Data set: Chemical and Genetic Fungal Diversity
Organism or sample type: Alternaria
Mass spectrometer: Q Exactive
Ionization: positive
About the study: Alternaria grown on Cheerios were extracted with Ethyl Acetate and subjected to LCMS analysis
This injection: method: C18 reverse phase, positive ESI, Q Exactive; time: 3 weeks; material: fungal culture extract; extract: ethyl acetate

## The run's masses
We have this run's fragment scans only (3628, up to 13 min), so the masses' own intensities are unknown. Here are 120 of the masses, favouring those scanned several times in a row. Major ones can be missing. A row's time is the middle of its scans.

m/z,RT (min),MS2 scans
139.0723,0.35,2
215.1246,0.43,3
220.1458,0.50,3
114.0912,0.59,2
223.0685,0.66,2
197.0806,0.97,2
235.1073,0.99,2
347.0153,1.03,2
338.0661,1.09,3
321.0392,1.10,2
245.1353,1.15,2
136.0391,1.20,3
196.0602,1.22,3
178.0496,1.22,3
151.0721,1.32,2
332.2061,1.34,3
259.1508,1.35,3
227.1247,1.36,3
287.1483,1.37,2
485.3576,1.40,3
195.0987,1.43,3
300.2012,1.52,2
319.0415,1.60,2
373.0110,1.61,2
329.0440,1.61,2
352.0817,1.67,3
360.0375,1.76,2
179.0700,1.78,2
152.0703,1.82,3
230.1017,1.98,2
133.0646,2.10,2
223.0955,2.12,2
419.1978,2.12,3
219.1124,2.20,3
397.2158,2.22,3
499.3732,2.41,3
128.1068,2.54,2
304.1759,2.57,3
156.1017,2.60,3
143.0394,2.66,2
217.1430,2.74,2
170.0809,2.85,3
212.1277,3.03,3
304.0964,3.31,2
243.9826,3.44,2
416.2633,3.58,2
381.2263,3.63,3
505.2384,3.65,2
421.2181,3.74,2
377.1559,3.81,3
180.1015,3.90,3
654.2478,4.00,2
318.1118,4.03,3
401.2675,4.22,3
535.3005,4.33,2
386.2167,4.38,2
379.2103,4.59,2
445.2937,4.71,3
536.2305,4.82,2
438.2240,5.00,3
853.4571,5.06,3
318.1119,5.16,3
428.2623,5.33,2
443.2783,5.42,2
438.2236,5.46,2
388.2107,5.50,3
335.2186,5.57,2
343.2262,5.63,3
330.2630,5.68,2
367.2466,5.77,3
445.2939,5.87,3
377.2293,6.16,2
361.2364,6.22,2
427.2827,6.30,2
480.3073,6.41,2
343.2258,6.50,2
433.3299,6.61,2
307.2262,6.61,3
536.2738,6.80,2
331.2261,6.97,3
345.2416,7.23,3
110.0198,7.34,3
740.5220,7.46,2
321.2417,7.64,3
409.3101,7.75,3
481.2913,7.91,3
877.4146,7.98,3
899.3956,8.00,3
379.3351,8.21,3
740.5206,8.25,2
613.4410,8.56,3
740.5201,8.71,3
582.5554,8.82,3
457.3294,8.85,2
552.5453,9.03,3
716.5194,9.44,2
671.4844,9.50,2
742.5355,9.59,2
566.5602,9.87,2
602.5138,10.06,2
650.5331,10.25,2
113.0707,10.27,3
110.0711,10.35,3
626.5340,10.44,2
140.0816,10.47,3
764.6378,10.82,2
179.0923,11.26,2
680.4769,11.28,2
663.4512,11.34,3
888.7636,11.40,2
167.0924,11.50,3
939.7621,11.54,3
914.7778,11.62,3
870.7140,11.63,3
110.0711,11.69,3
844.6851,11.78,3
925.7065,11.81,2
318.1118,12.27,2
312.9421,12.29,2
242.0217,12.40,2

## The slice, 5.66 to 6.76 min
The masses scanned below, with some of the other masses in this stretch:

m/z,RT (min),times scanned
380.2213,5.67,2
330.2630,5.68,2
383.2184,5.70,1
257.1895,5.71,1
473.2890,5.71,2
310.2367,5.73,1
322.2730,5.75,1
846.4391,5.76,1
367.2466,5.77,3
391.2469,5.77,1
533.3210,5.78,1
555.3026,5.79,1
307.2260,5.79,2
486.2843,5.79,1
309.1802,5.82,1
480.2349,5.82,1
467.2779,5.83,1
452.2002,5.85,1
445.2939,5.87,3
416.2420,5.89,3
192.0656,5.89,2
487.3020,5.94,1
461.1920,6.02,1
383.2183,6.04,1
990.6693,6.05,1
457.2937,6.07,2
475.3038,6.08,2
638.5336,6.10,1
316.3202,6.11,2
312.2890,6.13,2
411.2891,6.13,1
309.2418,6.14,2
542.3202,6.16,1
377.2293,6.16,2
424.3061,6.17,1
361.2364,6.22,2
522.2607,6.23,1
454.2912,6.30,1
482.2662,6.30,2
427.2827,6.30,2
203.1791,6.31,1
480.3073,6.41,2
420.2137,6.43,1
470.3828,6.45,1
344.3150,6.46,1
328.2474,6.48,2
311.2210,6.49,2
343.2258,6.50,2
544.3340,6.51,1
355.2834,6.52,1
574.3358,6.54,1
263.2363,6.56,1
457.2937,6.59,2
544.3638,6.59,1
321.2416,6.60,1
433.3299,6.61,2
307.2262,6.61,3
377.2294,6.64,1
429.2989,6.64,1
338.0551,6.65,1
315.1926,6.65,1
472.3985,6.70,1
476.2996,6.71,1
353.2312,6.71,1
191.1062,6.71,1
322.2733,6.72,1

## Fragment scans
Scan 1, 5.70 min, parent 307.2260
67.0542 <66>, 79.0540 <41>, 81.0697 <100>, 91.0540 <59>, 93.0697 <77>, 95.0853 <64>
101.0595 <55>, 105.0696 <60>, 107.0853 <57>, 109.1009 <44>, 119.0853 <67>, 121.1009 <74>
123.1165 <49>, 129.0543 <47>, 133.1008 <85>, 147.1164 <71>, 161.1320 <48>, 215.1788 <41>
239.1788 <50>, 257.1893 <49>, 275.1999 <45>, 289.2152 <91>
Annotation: The ion is C19H31O3+. Confidence 1.00.
Fragment ions: 289.2152 C19H29O2+ loss of H2O | 275.1999 C18H27O2+ loss of CH4O | 257.1893 C18H25O+ | 239.1788 C18H23+ | 215.1788 C16H23+ loss of C3H8O3 | 161.1320 C12H17+ | 147.1164 C11H15+ | 133.1008 C10H13+ | 129.0543 C6H9O3+ | 123.1165 C9H15+ | 119.0853 C9H11+ | 109.1009 C8H13+ | 107.0853 C8H11+ | 105.0696 C8H9+ | 101.0595 C5H9O2+ | 95.0853 C7H11+ | 93.0697 C7H9+ | 91.0540 C7H7+ | 81.0697 C6H9+ | 79.0540 C6H7+ | 67.0542 C5H7+

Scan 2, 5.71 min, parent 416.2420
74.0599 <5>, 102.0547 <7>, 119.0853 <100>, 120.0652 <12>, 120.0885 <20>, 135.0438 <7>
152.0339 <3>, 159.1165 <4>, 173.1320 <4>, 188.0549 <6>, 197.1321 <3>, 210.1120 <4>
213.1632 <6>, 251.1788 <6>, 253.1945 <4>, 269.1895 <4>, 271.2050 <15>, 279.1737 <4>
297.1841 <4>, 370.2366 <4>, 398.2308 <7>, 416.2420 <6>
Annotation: C24H34NO5+; most likely C24H33NO5 as [M+H]+. No structure assigned. Confidence 0.90.
Fragment ions: 416.2420 precursor | 398.2308 C24H32NO4+ loss of H2O | 297.1841 C20H25O2+ | 271.2050 C19H27O+ | 269.1895 C19H25O+ | 251.1788 C19H23+ | 213.1632 C16H21+ | 188.0549 C7H10NO5+ | 135.0438 C8H7O2+ | 120.0652 C4H10NO3+ | 119.0853 C9H11+ | 102.0547 C4H8NO2+ | 74.0599 C3H8NO+

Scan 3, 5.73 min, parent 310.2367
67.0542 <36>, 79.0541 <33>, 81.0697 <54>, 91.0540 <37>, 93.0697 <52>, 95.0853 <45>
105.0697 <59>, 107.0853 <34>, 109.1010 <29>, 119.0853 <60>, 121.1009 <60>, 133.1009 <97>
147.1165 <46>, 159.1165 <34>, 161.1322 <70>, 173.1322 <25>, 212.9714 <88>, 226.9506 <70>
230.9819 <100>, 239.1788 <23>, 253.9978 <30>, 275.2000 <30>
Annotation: C18H32NO3+; most likely C18H28O3 as [M+NH4]+. No structure assigned. Confidence 0.85.
Fragment ions: 275.2000 C18H27O2+ loss of H2O + NH3 | 239.1788 C18H23+ | 161.1322 C12H17+ | 159.1165 C12H15+ | 147.1165 C11H15+ | 133.1009 C10H13+ | 119.0853 C9H11+ | 109.1010 C8H13+ | 107.0853 C8H11+ | 105.0697 C8H9+ | 95.0853 C7H11+ | 93.0697 C7H9+ | 91.0540 C7H7+ | 81.0697 C6H9+ | 79.0541 C6H7+ | 67.0542 C5H7+

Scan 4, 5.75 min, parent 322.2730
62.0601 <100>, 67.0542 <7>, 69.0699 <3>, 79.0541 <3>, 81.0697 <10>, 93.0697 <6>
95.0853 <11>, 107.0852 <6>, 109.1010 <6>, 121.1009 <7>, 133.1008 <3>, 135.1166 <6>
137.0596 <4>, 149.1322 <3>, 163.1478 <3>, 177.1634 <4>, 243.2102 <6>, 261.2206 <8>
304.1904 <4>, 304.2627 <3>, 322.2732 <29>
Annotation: Tentatively the lipid NAE 18:3 (C20H35NO2, [M+H]+). Confidence 0.97.
Fragment ions: 322.2732 precursor | 261.2206 C18H29O+ loss of C2H7NO | 243.2102 C18H27+ | 135.1166 C10H15+ | 109.1010 C8H13+ | 107.0852 C8H11+ | 95.0853 C7H11+ | 93.0697 C7H9+ | 81.0697 C6H9+ | 67.0542 C5H7+ | 62.0601 C2H8NO+

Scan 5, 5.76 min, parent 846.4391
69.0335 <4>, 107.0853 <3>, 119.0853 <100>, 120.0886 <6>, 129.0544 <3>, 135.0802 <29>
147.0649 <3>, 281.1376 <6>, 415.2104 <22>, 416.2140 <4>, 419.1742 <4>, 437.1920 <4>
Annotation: [2M+NH4]+ of C24H30O6; a weak lead is Dimethyldibenzylidene sorbitol, Cc1ccc(C2OC3COC(c4ccc(C)c(C)c4)OC3C(C(O)CO)O2)cc1C or something close to it. This ion alone may not settle the call. Confidence 0.69.
Fragment ions: 415.2104 C24H31O6+ | 281.1376 C15H21O5+ | 135.0802 C9H11O+ | 119.0853 C9H11+

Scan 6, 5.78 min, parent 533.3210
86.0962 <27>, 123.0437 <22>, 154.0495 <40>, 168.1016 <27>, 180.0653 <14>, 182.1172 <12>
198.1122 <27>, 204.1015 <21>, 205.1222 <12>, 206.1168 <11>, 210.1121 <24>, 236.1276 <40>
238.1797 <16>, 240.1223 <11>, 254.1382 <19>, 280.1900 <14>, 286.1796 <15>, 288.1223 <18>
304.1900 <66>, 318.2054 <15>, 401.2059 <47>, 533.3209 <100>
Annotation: C29H45N2O7+; most likely C29H44N2O7 as [M+H]+. No structure assigned. This ion alone may not settle the call. Confidence 0.86.
Fragment ions: 533.3209 precursor | 401.2059 C22H29N2O5+ | 318.2054 C19H28NO3+ | 304.1900 C18H26NO3+ | 288.1223 C16H18NO4+ | 286.1796 C18H24NO2+ | 280.1900 C16H26NO3+ | 254.1382 C13H20NO4+ | 240.1223 C12H18NO4+ | 238.1797 C14H24NO2+ | 236.1276 C13H18NO3+ | 210.1121 C11H16NO3+ | 206.1168 C12H16NO2+ | 205.1222 C13H17O2+ | 204.1015 C12H14NO2+ | 198.1122 C10H16NO3+ | 182.1172 C10H16NO2+ | 180.0653 C9H10NO3+ | 168.1016 C9H14NO2+ | 154.0495 C7H8NO3+ | 123.0437 C7H7O2+ | 86.0962 C5H12N+

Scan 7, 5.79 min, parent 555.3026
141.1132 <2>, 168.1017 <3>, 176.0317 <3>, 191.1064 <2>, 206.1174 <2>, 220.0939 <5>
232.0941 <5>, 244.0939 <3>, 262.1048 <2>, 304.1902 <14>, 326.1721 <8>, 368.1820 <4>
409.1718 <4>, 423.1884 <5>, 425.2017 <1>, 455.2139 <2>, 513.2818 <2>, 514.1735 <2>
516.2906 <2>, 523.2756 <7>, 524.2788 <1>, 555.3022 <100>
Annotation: Elutes with scan 6, and the two masses fit one molecule, C29H44N2O7, as [M+H]+ there and [M+Na]+ here. That would make the ion C29H44N2NaO7+.
Fragment ions: 555.3022 precursor | 523.2756 C28H40N2NaO6+ loss of CH4O | 516.2906 C27H43NNaO7+ loss of C2HN | 513.2818 C28H42NaO7+ loss of CH2N2 | 455.2139 C23H32N2NaO6+ | 423.1884 C22H28N2NaO5+ | 409.1718 C21H26N2NaO5+ | 368.1820 C20H27NNaO4+ | 326.1721 C18H25NNaO3+ | 304.1902 C18H26NO3+ | 262.1048 C12H17NNaO4+ | 244.0939 C12H15NNaO3+ | 232.0941 C11H15NNaO3+ | 220.0939 C10H15NNaO3+ | 206.1174 C12H16NO2+ | 191.1064 C12H15O2+ | 176.0317 C7H7NNaO3+ | 168.1017 C9H14NO2+

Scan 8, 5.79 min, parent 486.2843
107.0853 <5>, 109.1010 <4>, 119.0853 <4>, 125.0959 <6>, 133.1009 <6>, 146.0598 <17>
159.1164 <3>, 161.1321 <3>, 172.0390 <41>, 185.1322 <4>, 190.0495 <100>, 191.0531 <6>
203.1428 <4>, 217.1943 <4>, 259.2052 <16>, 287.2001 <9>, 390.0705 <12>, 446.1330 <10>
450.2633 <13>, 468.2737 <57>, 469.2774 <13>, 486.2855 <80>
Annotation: Best ion formula, uncertain: C28H40NO6+. Confidence 0.81.
Fragment ions: 486.2855 precursor | 468.2737 C28H38NO5+ loss of H2O | 450.2633 C28H36NO4+ loss of 2 H2O | 287.2001 C19H27O2+ | 259.2052 C18H27O+ | 217.1943 C16H25+ | 190.0495 C10H8NO3+ | 172.0390 C10H6NO2+ | 146.0598 C9H8NO+ | 133.1009 C10H13+ | 125.0959 C8H13O+ | 107.0853 C8H11+

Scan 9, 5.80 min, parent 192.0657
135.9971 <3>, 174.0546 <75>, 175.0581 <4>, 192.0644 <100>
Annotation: The ion is C10H10NO3+. Confidence 1.00.
Fragment ions: 192.0644 precursor | 174.0546 C10H8NO2+ loss of H2O

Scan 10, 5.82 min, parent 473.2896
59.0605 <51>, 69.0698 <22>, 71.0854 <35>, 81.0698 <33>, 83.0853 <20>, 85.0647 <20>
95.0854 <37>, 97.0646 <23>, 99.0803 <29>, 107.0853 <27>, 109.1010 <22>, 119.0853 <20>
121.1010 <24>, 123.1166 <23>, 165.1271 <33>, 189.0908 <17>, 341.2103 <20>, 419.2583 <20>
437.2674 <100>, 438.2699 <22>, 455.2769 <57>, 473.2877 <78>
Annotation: The ion is C28H41O6+. Confidence 0.96.
Fragment ions: 473.2877 precursor | 455.2769 C28H39O5+ loss of H2O | 437.2674 C28H37O4+ loss of 2 H2O | 419.2583 C28H35O3+ loss of 3 H2O | 341.2103 C22H29O3+ | 189.0908 C12H13O2+ | 165.1271 C11H17O+ | 123.1166 C9H15+ | 119.0853 C9H11+ | 109.1010 C8H13+ | 107.0853 C8H11+ | 99.0803 C6H11O+ | 97.0646 C6H9O+ | 95.0854 C7H11+ | 85.0647 C5H9O+ | 83.0853 C6H11+ | 81.0698 C6H9+ | 71.0854 C5H11+ | 69.0698 C5H9+

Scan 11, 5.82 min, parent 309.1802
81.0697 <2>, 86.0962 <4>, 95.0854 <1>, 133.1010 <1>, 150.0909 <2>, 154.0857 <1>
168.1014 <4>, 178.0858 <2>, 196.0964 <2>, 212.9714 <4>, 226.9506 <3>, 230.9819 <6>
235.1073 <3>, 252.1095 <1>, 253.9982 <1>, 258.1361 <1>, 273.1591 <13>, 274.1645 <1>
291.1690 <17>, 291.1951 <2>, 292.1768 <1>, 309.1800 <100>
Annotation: Best ion formula, uncertain: C16H25N2O4+. Confidence 0.79.
Fragment ions: 309.1800 precursor | 291.1690 C16H23N2O3+ loss of H2O | 273.1591 C16H21N2O2+ loss of 2 H2O | 235.1073 C12H15N2O3+ loss of C4H10O | 196.0964 C10H14NO3+ | 178.0858 C10H12NO2+ | 168.1014 C9H14NO2+ | 154.0857 C8H12NO2+ | 150.0909 C9H12NO+ | 133.1010 C10H13+ | 95.0854 C7H11+ | 86.0962 C5H12N+ | 81.0697 C6H9+

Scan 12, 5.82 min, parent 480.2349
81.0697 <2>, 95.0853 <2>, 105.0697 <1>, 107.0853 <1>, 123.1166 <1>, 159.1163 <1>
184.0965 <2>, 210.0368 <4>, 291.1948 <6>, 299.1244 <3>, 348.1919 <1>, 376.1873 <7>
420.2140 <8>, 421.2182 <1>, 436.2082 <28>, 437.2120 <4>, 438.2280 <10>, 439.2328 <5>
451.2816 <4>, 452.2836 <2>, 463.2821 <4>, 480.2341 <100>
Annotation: C26H35NNaO6+; most likely C26H35NO6 as [M+Na]+. No structure assigned. Confidence 0.94.
Fragment ions: 480.2341 precursor | 439.2328 C24H34NNaO5+• | 438.2280 C26H32NO5+ | 436.2082 C24H31NNaO5+ loss of C2H4O | 420.2140 C24H31NNaO4+ loss of C2H4O2 | 376.1873 C22H27NNaO3+ | 348.1919 C21H27NNaO2+ | 299.1244 C16H20NaO4+ | 291.1948 C18H27O3+ | 210.0368 C7H9NNaO5+ | 184.0965 C9H14NO3+ | 95.0853 C7H11+ | 81.0697 C6H9+

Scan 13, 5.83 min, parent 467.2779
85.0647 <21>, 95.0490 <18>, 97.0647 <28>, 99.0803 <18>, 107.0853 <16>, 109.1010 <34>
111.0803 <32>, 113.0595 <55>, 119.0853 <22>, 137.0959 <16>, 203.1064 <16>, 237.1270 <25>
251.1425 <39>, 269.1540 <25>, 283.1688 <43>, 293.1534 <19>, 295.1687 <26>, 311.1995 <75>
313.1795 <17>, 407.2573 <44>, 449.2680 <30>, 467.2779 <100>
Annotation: The ion is C29H39O5+. Confidence 0.98.
Fragment ions: 467.2779 precursor | 449.2680 C29H37O4+ loss of H2O | 407.2573 C27H35O3+ loss of C2H4O2 | 313.1795 C20H25O3+ | 311.1995 C21H27O2+ | 295.1687 C20H23O2+ | 293.1534 C20H21O2+ | 283.1688 C19H23O2+ | 269.1540 C18H21O2+ | 251.1425 C18H19O+ | 237.1270 C17H17O+ | 203.1064 C13H15O2+ | 137.0959 C9H13O+ | 119.0853 C9H11+ | 113.0595 C6H9O2+ | 111.0803 C7H11O+ | 109.1010 C8H13+ | 107.0853 C8H11+ | 99.0803 C6H11O+ | 97.0647 C6H9O+ | 95.0490 C6H7O+ | 85.0647 C5H9O+

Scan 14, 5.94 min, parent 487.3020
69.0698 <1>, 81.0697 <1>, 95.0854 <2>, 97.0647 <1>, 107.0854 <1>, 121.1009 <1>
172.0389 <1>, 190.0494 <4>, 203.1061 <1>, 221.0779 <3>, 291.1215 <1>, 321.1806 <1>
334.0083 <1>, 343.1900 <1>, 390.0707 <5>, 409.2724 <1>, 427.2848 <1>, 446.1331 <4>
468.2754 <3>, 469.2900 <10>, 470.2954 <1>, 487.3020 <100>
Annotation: C27H44NaO6+; most likely C27H44O6 as [M+Na]+. No structure assigned. Confidence 0.92.
Fragment ions: 487.3020 precursor | 469.2900 C27H42NaO5+ loss of H2O | 427.2848 C27H39O4+ | 409.2724 C27H37O3+ | 291.1215 C16H19O5+ | 221.0779 C10H14NaO4+ | 203.1061 C13H15O2+ | 107.0854 C8H11+ | 97.0647 C6H9O+ | 95.0854 C7H11+ | 81.0697 C6H9+ | 69.0698 C5H9+
Candidates for C27H44O6 [M+Na]+, with the chance of each: Ecdysone, CC(C(O)CCC(C)(C)O)C1CCC2(O)C3=CC(=O)C4CC(O)C(O)CC4(C)C3CCC12C, p=0.22 | CC(C)(O)CCC(O)C(C)(O)C1CCC2C3=CC(=O)C4CC(O)C(O)CC4(C)C3CCC21C, p=0.12 | 2-Deoxy-20-hydroxyecdysone, CC(C)(O)CCC(O)C(C)(O)C1CCC2(O)C3=CC(=O)C4CC(O)CCC4(C)C3CCC12C, p=0.05 | CC(C(O)CCC(C)(C)O)C1CCC2C3=CC(=O)C4CC(O)C(O)CC4(C)C3C(O)CC21C, p=0.05 | Ponasterone A, CC(C)CCC(O)C(C)(O)C1CCC2(O)C3=CC(=O)C4CC(O)C(O)CC4(C)C3CCC12C, p=0.04 | something else, p=0.52

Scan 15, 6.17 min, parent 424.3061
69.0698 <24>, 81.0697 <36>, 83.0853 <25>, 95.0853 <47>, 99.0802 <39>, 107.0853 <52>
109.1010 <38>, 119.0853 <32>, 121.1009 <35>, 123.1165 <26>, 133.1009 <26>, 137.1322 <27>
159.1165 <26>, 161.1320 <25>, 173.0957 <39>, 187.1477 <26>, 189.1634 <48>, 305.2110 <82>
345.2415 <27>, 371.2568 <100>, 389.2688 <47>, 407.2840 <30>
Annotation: Best ion formula, uncertain: C24H42NO5+. A better scan would help confirm this. Confidence 0.83.
Fragment ions: 389.2688 C24H37O4+ loss of H2O + NH3 | 371.2568 C24H35O3+ loss of 2 H2O + NH3 | 345.2415 C22H33O3+ | 305.2110 C19H29O3+ | 189.1634 C14H21+ | 187.1477 C14H19+ | 173.0957 C12H13O+ | 161.1320 C12H17+ | 159.1165 C12H15+ | 137.1322 C10H17+ | 133.1009 C10H13+ | 123.1165 C9H15+ | 119.0853 C9H11+ | 109.1010 C8H13+ | 107.0853 C8H11+ | 99.0802 C6H11O+ | 95.0853 C7H11+ | 83.0853 C6H11+ | 81.0697 C6H9+ | 69.0698 C5H9+

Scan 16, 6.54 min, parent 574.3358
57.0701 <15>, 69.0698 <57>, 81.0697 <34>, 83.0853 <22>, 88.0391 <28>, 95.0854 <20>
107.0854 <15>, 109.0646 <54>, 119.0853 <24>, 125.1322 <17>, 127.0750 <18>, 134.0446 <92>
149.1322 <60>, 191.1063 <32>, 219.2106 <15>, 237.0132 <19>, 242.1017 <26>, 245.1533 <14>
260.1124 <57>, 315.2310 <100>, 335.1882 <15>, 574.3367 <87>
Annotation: The ion is C32H48NO8+. Confidence 0.97.
Fragment ions: 574.3367 precursor | 335.1882 C22H25NO2+• | 315.2310 C21H31O2+ | 260.1124 C11H18NO6+ | 245.1533 C16H21O2+ | 242.1017 C11H16NO5+ | 219.2106 C16H27+ | 191.1063 C12H15O2+ | 149.1322 C11H17+ | 134.0446 C4H8NO4+ | 127.0750 C7H11O2+ | 125.1322 C9H17+ | 119.0853 C9H11+ | 109.0646 C7H9O+ | 107.0854 C8H11+ | 95.0854 C7H11+ | 88.0391 C3H6NO2+ | 83.0853 C6H11+ | 81.0697 C6H9+ | 69.0698 C5H9+ | 57.0701 C4H9+

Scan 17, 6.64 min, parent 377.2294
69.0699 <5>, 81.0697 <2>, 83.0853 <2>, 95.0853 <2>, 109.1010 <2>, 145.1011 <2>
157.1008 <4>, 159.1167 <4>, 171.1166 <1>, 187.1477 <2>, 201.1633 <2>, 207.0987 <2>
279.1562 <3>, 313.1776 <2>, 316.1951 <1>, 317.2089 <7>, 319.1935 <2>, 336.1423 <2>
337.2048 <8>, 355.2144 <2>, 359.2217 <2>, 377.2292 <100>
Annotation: C20H34NaO5+; most likely C20H34O5 as [M+Na]+. No structure assigned. A better scan would help confirm this. Confidence 0.87.
Fragment ions: 377.2292 precursor | 317.2089 C18H30NaO3+ loss of C2H4O2 | 279.1562 C14H24NaO4+ loss of C6H10O | 207.0987 C10H16NaO3+ | 201.1633 C15H21+ | 187.1477 C14H19+ | 171.1166 C13H15+ | 159.1167 C12H15+ | 157.1008 C12H13+ | 145.1011 C11H13+ | 109.1010 C8H13+ | 95.0853 C7H11+ | 83.0853 C6H11+ | 81.0697 C6H9+ | 69.0699 C5H9+

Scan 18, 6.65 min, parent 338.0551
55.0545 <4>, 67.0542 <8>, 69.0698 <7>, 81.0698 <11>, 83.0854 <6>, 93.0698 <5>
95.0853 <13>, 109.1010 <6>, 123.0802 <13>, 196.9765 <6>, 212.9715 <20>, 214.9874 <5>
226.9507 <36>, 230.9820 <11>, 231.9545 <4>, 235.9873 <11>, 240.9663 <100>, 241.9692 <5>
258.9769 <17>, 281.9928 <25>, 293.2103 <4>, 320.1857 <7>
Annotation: Reads as inorganic or metal-containing ion. Confidence 0.80.

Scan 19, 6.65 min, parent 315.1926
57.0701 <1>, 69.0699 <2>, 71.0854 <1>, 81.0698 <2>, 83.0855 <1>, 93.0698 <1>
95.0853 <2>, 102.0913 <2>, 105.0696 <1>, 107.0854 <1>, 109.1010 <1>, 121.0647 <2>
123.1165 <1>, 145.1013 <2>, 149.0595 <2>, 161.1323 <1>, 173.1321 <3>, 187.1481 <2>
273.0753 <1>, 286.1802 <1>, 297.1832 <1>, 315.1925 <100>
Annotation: C18H28NaO3+; most likely C18H28O3 as [M+Na]+. No structure assigned. A better scan would help confirm this. Confidence 0.75.
Fragment ions: 315.1925 precursor | 187.1481 C14H19+ | 173.1321 C13H17+ | 161.1323 C12H17+ | 149.0595 C9H9O2+ | 145.1013 C11H13+ | 123.1165 C9H15+ | 121.0647 C8H9O+ | 109.1010 C8H13+ | 107.0854 C8H11+ | 105.0696 C8H9+ | 95.0853 C7H11+ | 93.0698 C7H9+ | 83.0855 C6H11+ | 81.0698 C6H9+ | 71.0854 C5H11+ | 69.0699 C5H9+ | 57.0701 C4H9+

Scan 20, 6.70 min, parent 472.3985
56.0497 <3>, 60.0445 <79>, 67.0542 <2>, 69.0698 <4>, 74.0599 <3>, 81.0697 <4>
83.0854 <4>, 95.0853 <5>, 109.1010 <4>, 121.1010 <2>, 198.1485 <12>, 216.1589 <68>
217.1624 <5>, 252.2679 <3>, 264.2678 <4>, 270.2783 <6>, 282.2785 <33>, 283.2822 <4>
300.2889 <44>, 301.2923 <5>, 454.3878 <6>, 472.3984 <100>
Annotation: Tentatively the lipid Cer 27:1;O4 (C27H53NO5, [M+H]+). Confidence 0.68.
Fragment ions: 472.3984 precursor | 454.3878 C27H52NO4+ loss of H2O | 300.2889 C18H38NO2+ | 282.2785 C18H36NO+ | 270.2783 C17H36NO+ | 264.2678 C18H34N+ | 252.2679 C17H34N+ | 216.1589 C11H22NO3+ | 198.1485 C11H20NO2+ | 109.1010 C8H13+ | 95.0853 C7H11+ | 83.0854 C6H11+ | 81.0697 C6H9+ | 74.0599 C3H8NO+ | 69.0698 C5H9+ | 60.0445 C2H6NO+

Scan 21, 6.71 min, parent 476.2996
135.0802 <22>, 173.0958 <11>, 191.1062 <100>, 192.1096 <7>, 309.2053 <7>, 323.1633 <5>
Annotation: Likely CCCCOCCOCC(O)COc1ccc(C(C)(C)c2ccc(OCC3CO3)cc2)cc1 (C27H38O6, [M+NH4]+). Confidence 0.78. Class: Benzene and substituted derivatives.
Fragment ions: 309.2053 C18H29O4+ | 191.1062 C12H15O2+ | 173.0958 C12H13O+ | 135.0802 C9H11O+
Candidates for C27H38O6 [M+NH4]+, with the chance of each: CCCCOCCOCC(O)COc1ccc(C(C)(C)c2ccc(OCC3CO3)cc2)cc1, p=0.78 | something else, p=0.22

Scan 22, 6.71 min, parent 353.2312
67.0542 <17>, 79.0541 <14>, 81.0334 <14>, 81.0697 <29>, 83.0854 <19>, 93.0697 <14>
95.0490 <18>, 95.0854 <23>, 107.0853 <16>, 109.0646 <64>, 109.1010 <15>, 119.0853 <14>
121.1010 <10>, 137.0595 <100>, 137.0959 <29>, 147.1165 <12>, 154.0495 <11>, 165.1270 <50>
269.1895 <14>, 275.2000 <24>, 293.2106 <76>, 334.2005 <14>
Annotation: C20H33O5+; most likely C20H32O5 as [M+H]+. No structure assigned. Confidence 0.84.
Fragment ions: 293.2106 C18H29O3+ loss of C2H4O2 | 275.2000 C18H27O2+ loss of C2H6O3 | 269.1895 C19H25O+ | 165.1270 C11H17O+ | 147.1165 C11H15+ | 137.0959 C9H13O+ | 137.0595 C8H9O2+ | 119.0853 C9H11+ | 109.1010 C8H13+ | 109.0646 C7H9O+ | 107.0853 C8H11+ | 95.0854 C7H11+ | 95.0490 C6H7O+ | 93.0697 C7H9+ | 83.0854 C6H11+ | 81.0697 C6H9+ | 81.0334 C5H5O+ | 79.0541 C6H7+ | 67.0542 C5H7+

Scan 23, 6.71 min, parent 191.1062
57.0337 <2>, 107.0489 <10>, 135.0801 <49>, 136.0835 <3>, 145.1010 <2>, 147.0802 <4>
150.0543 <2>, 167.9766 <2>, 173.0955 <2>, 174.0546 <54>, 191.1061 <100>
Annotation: The ion is C12H15O2+. Confidence 1.00.
Fragment ions: 191.1061 precursor | 147.0802 C10H11O+ loss of C2H4O | 135.0801 C9H11O+ loss of C3H4O | 107.0489 C7H7O+ loss of C5H8O | 57.0337 C3H5O+

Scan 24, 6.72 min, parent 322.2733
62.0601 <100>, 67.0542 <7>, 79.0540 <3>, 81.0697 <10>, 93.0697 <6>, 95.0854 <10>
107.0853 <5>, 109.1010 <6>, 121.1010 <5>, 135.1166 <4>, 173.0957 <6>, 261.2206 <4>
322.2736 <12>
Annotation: Tentatively the lipid NAE 18:3 (C20H35NO2, [M+H]+). Confidence 0.98.
Fragment ions: 322.2736 precursor | 173.0957 C12H13O+ | 109.1010 C8H13+ | 107.0853 C8H11+ | 95.0854 C7H11+ | 93.0697 C7H9+ | 81.0697 C6H9+ | 67.0542 C5H7+ | 62.0601 C2H8NO+

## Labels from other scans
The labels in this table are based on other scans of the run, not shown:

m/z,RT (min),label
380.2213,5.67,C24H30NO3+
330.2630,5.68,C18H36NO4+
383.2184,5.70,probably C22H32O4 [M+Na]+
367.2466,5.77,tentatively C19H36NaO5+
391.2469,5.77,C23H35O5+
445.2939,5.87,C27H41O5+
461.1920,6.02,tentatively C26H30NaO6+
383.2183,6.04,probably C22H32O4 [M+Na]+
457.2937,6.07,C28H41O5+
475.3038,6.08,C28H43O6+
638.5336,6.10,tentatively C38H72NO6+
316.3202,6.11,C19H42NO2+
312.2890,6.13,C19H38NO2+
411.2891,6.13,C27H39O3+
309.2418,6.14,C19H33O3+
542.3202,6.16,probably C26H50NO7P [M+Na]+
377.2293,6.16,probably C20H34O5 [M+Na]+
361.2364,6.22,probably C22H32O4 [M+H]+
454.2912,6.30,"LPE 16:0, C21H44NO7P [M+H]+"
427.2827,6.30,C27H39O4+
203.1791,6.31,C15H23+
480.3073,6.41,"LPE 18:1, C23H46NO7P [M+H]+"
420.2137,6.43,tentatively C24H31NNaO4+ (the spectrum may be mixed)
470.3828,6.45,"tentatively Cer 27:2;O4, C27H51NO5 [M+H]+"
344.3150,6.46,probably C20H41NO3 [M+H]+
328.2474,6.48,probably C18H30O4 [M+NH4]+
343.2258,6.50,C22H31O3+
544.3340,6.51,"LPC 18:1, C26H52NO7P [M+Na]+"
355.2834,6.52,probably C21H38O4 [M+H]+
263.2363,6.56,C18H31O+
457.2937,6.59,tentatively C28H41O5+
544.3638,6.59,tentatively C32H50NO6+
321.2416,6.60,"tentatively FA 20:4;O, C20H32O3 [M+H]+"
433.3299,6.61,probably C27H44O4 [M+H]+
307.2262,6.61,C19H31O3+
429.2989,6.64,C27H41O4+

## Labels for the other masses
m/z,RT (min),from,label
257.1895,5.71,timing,probably [M+H-2H2O]+ of the molecule that gives 310.2367 (C18H28O3)
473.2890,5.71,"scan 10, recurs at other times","C28H41O6+ (perhaps background, or a peak's tail)"
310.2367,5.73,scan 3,probably C18H28O3 [M+NH4]+
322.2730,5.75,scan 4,"tentatively NAE 18:3, C20H35NO2 [M+H]+"
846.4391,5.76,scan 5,"tentatively Dimethyldibenzylidene sorbitol or an isomer, C24H30O6 [2M+NH4]+"
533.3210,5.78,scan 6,probably C29H44N2O7 [M+H]+
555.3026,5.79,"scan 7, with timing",probably [M+Na]+ of the molecule that gives 533.3210 (C29H44N2O7)
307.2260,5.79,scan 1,C19H31O3+
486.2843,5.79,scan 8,tentatively C28H40NO6+
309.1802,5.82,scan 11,tentatively C16H25N2O4+
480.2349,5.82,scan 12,probably C26H35NO6 [M+Na]+
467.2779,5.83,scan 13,C29H39O5+
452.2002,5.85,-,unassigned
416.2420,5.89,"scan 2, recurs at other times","probably C24H33NO5 [M+H]+ (perhaps background, or a peak's tail)"
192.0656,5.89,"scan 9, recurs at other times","C10H10NO3+ (perhaps background, or a peak's tail)"
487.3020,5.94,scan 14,probably C27H44O6 [M+Na]+
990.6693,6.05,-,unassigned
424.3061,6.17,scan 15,tentatively C24H42NO5+
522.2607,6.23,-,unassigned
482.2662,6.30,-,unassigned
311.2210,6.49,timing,probably [M+H]+ of the molecule that gives 328.2474 (C18H30O4)
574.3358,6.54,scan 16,C32H48NO8+
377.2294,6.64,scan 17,probably C20H34O5 [M+Na]+
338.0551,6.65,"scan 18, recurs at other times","probably an inorganic or metal-containing ion (perhaps background, or a peak's tail)"
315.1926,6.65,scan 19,probably C18H28O3 [M+Na]+
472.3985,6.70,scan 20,"tentatively Cer 27:1;O4, C27H53NO5 [M+H]+"
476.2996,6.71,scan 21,"likely CCCCOCCOCC(O)COc1ccc(C(C)(C)c2ccc(OCC3CO3)cc2)cc1, C27H38O6 [M+NH4]+, usually a lab contaminant"
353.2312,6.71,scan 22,probably C20H32O5 [M+H]+
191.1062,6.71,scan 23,C12H15O2+
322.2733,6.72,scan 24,"tentatively NAE 18:3, C20H35NO2 [M+H]+"

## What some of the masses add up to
- At 5.73 min, 2 masses probably come from one molecule, C18H28O3: 310.2367 [M+NH4]+ and 257.1895 [M+H-2H2O]+.
- At 5.78 min, 2 masses probably come from one molecule, C29H44N2O7: 533.3210 [M+H]+ and 555.3026 [M+Na]+.
- At 6.48 min, 2 masses probably come from one molecule, C18H30O4: 328.2474 [M+NH4]+ and 311.2210 [M+H]+.